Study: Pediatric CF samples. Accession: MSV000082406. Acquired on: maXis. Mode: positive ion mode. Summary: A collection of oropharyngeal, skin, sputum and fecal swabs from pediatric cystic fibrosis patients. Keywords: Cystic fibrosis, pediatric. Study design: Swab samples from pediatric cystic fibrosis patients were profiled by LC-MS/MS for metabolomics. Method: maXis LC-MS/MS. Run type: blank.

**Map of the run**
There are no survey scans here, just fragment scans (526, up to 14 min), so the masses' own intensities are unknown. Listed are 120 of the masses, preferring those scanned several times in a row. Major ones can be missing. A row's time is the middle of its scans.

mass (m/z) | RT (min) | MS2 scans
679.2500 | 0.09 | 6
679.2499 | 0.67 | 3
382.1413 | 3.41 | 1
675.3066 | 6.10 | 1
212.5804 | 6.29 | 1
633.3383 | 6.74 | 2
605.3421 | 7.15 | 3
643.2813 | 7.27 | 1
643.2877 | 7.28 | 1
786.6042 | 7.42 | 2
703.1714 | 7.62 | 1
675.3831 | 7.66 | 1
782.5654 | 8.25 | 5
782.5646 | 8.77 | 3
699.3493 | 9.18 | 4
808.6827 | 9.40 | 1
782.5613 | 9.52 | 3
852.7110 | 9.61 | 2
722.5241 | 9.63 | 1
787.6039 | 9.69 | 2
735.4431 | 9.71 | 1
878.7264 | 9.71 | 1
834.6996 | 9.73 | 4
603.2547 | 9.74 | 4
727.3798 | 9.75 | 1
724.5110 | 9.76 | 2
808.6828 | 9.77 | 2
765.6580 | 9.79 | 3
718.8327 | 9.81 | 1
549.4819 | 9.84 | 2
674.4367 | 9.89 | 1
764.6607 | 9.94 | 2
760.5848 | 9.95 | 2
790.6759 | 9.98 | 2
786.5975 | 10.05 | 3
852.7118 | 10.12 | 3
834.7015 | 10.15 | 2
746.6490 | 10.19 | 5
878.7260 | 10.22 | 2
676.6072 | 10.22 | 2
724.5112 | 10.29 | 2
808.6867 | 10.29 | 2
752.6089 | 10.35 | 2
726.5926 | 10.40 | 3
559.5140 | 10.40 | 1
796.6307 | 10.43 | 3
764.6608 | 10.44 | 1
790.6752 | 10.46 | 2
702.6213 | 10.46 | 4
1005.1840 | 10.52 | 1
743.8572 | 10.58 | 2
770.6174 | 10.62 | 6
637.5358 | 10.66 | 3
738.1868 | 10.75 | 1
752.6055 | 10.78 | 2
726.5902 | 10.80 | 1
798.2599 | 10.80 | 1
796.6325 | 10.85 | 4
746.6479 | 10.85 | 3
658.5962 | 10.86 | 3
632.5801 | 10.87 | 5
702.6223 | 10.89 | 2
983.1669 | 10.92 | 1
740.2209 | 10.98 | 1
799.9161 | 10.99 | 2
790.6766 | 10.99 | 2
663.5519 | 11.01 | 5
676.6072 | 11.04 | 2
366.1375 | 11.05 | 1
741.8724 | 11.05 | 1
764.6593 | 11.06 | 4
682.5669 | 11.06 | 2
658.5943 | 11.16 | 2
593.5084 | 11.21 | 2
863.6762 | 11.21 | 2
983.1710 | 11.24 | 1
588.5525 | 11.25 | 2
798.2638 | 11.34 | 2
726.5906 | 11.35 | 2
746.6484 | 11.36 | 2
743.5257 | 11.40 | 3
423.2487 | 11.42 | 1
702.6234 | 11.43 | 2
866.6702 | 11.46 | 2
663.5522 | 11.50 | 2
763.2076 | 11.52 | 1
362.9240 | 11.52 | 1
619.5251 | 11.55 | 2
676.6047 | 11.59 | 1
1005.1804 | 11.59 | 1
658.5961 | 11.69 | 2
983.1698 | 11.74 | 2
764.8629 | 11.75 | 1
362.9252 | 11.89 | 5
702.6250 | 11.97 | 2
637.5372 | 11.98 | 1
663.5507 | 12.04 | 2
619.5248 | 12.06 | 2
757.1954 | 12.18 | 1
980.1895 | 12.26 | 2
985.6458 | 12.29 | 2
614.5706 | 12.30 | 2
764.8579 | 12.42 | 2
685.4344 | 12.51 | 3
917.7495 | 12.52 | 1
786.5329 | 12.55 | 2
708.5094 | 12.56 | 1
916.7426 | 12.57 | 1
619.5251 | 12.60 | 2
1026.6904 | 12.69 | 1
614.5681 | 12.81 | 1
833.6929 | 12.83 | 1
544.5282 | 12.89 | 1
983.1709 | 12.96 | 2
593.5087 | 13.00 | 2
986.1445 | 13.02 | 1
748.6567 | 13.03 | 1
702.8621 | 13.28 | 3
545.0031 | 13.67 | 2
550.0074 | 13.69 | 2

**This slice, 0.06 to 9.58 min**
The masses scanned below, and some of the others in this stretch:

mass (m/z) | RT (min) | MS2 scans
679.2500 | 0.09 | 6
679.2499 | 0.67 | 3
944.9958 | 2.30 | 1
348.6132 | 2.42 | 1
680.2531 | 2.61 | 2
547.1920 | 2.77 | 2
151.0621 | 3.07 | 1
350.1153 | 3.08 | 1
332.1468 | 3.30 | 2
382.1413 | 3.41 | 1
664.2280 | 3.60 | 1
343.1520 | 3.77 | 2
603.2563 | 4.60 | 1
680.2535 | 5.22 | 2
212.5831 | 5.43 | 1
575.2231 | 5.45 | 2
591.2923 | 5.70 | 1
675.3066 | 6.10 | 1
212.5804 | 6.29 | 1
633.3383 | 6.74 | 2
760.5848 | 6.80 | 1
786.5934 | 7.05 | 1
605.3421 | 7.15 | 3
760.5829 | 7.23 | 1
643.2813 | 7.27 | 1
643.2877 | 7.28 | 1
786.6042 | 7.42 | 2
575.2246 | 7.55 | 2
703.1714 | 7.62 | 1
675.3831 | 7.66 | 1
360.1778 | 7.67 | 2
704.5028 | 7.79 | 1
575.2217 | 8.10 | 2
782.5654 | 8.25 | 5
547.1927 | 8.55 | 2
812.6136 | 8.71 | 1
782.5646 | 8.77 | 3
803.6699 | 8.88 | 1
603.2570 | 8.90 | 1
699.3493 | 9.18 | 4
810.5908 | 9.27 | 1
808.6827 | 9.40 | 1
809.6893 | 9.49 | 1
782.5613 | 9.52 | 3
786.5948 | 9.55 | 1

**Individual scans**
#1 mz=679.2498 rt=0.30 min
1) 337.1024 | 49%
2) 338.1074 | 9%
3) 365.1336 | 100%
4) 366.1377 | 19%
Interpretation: The ion is best explained as C21H48N2O20P+.

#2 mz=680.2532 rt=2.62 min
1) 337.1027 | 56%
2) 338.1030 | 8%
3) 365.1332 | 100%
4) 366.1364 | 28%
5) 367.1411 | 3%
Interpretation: Candidate ion formulas, none certain: C30H43NNaO15+, score 0.11.

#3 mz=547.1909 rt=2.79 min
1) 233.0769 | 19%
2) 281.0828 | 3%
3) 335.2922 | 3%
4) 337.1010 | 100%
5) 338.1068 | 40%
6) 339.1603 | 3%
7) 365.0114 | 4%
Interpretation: Candidate ion formulas, none certain: C26H31N2O11+, score 0.27.

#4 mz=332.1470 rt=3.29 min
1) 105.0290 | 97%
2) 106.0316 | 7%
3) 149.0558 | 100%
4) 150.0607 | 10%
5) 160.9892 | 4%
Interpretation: Ion formula probably C18H22NO5+. This scan alone may not settle the call. Much of the strong signal is not assigned to this ion.

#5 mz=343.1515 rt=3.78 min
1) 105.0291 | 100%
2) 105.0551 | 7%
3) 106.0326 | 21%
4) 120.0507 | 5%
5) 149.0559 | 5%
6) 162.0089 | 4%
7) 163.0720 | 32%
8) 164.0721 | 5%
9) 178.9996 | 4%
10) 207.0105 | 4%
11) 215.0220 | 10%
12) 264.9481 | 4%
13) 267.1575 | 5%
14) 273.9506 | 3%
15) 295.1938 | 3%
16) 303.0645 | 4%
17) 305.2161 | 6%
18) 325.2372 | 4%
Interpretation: The ion is C20H23O5+. This scan alone may not settle the call. Much of the strong signal is not assigned to this ion.

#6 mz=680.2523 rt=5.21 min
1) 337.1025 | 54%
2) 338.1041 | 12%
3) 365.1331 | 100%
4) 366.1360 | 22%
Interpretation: Candidate ion formulas, none certain: C30H43NNaO15+, score 0.19.

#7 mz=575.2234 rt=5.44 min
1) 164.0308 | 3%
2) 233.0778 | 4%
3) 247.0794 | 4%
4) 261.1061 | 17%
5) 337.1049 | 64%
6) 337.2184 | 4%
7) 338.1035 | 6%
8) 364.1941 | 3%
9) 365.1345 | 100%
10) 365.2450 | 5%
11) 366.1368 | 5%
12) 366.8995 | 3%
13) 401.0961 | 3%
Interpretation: Likely formula C31H36O9 ([M+Na]+, ion C31H36NaO9+). This scan alone may not settle the call.
Annotated peaks:
365.1345 C20H22NaO5+
233.0778 C11H14NaO4+

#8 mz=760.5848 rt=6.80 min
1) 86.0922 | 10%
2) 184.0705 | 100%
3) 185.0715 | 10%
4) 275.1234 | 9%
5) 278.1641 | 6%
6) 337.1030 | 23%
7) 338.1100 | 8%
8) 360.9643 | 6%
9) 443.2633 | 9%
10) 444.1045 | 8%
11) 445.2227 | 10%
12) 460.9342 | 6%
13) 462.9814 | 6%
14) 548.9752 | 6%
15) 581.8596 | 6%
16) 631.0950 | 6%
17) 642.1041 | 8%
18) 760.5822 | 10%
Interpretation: The ion is C42H83NO8P+.

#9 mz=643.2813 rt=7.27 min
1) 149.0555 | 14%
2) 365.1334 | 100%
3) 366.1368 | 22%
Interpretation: Candidate ion formulas, none certain: C31H44N2NaO11+, score 0.11.

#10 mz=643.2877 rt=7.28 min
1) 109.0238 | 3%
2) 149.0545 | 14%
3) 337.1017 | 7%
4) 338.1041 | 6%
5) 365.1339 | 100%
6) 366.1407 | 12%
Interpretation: Candidate ion formulas, none certain: C30H47N2O11S+, score 0.11.

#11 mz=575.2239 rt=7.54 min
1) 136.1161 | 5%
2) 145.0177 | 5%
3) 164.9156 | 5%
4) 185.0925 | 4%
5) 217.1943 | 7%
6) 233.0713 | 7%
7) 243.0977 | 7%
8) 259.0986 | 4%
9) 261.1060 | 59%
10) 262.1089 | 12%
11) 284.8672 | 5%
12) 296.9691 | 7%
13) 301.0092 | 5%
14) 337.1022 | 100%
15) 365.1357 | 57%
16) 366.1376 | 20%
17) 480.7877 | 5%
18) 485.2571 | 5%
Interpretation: Likely formula C31H36O9 ([M+Na]+, ion C31H36NaO9+). This scan alone may not settle the call.
Annotated peaks:
243.0977 C13H16NaO3+
217.1943 C16H25+
185.0925 C11H14NaO+

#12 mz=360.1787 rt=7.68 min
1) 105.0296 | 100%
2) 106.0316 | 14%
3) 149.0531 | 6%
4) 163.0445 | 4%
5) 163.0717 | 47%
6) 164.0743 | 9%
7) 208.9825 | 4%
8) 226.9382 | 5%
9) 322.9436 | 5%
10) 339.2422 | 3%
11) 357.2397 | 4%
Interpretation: Ion formula probably C20H26NO5+. Another ion of the same compound would help confirm this. Much of the strong signal is not assigned to this ion.

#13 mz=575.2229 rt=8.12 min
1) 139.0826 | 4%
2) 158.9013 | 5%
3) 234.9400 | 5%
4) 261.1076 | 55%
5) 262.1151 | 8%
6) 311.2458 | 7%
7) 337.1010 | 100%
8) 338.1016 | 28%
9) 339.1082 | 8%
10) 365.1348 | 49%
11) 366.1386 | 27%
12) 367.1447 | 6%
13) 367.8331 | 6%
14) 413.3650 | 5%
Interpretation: Candidate ion formulas, none certain: C28H35N2O11+, score 0.08.

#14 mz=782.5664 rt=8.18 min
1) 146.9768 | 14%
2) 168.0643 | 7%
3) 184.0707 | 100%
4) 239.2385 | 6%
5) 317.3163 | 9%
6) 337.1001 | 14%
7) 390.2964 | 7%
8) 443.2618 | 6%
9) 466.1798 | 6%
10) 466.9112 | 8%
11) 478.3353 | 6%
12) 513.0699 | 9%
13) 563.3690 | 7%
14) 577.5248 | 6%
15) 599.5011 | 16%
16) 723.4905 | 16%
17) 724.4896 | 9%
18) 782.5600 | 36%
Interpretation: The ion is C42H82NNaO8P+. Likely class: Glycerophospholipids.
Annotated peaks:
782.5600 precursor
724.4896 C38H72NNaO8P+ loss of C4H10
723.4905 C39H73NaO8P+ loss of C3H9N
390.2964 C22H41NNaO3+
168.0643 C8H10NO3+

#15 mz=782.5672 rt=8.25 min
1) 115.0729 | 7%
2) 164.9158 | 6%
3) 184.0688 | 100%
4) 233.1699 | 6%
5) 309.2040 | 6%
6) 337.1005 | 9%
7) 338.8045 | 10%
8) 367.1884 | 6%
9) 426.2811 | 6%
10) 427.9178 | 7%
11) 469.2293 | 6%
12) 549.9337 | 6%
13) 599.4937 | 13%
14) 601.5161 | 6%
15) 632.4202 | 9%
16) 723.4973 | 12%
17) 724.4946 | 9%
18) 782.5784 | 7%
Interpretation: Ion formula probably C44H81NO8P+.

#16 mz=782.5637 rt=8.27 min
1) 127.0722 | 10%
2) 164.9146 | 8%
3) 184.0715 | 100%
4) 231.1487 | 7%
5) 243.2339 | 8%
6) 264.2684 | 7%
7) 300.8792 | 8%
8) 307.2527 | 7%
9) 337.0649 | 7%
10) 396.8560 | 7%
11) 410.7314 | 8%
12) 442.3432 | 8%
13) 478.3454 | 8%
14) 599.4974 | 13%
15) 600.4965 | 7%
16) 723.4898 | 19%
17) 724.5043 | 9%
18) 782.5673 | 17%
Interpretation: Ion formula probably C44H81NO8P+. This scan alone may not settle the call.

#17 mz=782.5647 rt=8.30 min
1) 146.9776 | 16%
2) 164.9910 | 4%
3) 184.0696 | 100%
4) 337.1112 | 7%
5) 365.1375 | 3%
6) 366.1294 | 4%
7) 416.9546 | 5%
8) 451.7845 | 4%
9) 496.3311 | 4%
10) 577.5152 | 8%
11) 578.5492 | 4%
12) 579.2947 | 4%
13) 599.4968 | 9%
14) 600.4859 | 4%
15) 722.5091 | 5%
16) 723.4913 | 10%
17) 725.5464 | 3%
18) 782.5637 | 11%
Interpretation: The ion is C44H81NO8P+. This scan alone may not settle the call.

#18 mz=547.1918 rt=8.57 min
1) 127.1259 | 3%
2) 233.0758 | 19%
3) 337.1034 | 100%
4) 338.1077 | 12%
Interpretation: Candidate ion formulas, none certain: C27H35N2O6S2+, score 0.11.

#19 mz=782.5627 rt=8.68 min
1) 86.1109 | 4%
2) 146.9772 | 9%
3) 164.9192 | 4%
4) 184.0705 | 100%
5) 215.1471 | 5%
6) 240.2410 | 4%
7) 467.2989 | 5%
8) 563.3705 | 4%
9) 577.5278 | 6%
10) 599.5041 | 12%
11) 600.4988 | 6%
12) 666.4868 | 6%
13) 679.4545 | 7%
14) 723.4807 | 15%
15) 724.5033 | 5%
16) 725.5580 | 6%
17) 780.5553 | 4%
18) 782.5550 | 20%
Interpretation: The ion is C42H82NNaO8P+.
Annotated peaks:
599.5041 C39H67O4+
563.3705 C29H56O8P+

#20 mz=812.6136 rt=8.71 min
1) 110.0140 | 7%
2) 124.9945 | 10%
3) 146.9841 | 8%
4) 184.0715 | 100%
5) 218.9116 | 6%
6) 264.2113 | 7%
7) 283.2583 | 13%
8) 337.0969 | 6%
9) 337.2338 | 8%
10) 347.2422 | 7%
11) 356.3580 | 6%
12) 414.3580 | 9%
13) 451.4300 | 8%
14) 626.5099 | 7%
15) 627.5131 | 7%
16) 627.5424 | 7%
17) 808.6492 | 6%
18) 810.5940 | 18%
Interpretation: The ion is C46H87NO8P+.
Annotated peaks:
626.5099 C33H73NO7P+
451.4300 C33H55+
414.3580 C24H48NO4+
146.9841 C4H4O4P+

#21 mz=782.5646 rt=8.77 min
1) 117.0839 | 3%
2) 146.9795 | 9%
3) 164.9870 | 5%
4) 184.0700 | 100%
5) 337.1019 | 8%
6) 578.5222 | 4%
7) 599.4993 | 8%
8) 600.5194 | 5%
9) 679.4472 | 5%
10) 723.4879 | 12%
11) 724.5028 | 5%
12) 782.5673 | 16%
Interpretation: Ion formula probably C42H82NNaO8P+. Likely class: Glycerophospholipids.
Annotated peaks:
782.5673 precursor
723.4879 C39H73NaO8P+ loss of C3H9N

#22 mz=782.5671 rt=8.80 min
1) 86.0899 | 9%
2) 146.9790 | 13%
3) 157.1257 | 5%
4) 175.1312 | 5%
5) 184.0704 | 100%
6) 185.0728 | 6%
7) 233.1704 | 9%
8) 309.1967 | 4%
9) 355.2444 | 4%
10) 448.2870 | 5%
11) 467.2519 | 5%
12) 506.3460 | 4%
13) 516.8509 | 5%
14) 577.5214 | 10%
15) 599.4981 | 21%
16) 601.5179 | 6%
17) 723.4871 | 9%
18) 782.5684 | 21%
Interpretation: Likely formula C44H80NO8P ([M+H]+, ion C44H81NO8P+).

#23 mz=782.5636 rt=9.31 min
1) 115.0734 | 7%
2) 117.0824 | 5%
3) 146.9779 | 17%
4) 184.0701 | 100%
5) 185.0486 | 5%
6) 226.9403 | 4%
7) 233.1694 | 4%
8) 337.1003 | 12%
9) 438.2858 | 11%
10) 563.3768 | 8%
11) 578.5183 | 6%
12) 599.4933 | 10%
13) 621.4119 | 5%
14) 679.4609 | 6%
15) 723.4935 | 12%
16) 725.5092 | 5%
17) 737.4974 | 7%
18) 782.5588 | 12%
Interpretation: Ion formula probably C42H82NNaO8P+.
Annotated peaks:
782.5588 precursor
725.5092 C39H75NaO8P+ loss of C3H7N
723.4935 C39H73NaO8P+ loss of C3H9N

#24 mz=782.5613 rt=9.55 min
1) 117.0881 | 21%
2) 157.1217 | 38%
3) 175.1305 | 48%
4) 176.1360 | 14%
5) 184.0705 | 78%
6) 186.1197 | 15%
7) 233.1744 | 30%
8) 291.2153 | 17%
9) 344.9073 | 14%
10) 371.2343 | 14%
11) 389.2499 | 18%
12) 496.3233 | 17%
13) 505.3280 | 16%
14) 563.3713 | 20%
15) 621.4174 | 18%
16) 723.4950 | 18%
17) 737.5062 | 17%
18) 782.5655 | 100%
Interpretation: Ion formula probably C42H82NNaO8P+. This scan alone may not settle the call.

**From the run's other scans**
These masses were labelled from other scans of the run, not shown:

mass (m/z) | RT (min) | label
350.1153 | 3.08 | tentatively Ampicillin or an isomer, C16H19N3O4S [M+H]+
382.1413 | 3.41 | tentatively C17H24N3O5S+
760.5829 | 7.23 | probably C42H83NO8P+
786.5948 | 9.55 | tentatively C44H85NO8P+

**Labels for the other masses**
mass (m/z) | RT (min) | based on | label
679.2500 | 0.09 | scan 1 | C21H48N2O20P+
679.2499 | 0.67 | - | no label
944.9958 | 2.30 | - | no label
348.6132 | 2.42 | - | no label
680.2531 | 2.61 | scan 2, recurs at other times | no label (perhaps background, or a peak's tail)
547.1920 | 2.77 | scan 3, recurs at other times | no label (perhaps background, or a peak's tail)
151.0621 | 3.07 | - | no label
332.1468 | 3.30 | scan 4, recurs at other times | tentatively C18H22NO5+ (the spectrum may be mixed) (perhaps background, or a peak's tail)
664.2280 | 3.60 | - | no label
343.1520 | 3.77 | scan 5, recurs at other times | probably C20H23O5+ (the spectrum may be mixed) (perhaps background, or a peak's tail)
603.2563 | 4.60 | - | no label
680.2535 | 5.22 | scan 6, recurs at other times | no label (perhaps background, or a peak's tail)
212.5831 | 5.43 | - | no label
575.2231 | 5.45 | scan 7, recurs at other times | probably C31H36O9 [M+Na]+ (perhaps background, or a peak's tail)
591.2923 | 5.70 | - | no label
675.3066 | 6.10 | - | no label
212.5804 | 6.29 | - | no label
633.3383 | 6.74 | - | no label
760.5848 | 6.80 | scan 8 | probably C42H83NO8P+
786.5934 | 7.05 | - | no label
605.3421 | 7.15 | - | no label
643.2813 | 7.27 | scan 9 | no label
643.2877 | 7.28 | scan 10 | no label
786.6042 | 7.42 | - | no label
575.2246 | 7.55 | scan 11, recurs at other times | probably C31H36O9 [M+Na]+ (perhaps background, or a peak's tail)
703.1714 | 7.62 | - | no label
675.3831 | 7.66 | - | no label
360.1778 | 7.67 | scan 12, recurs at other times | tentatively C20H26NO5+ (the spectrum may be mixed) (perhaps background, or a peak's tail)
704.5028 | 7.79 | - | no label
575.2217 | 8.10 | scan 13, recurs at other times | no label (perhaps background, or a peak's tail)
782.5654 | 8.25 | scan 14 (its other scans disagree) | C42H82NNaO8P+
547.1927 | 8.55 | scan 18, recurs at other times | no label (perhaps background, or a peak's tail)
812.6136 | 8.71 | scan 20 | C46H87NO8P+
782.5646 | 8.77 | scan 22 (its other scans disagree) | probably C44H80NO8P [M+H]+
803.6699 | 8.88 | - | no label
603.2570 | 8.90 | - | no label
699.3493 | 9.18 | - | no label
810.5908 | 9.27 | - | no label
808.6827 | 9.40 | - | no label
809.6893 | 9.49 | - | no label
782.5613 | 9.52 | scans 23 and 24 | tentatively C42H82NNaO8P+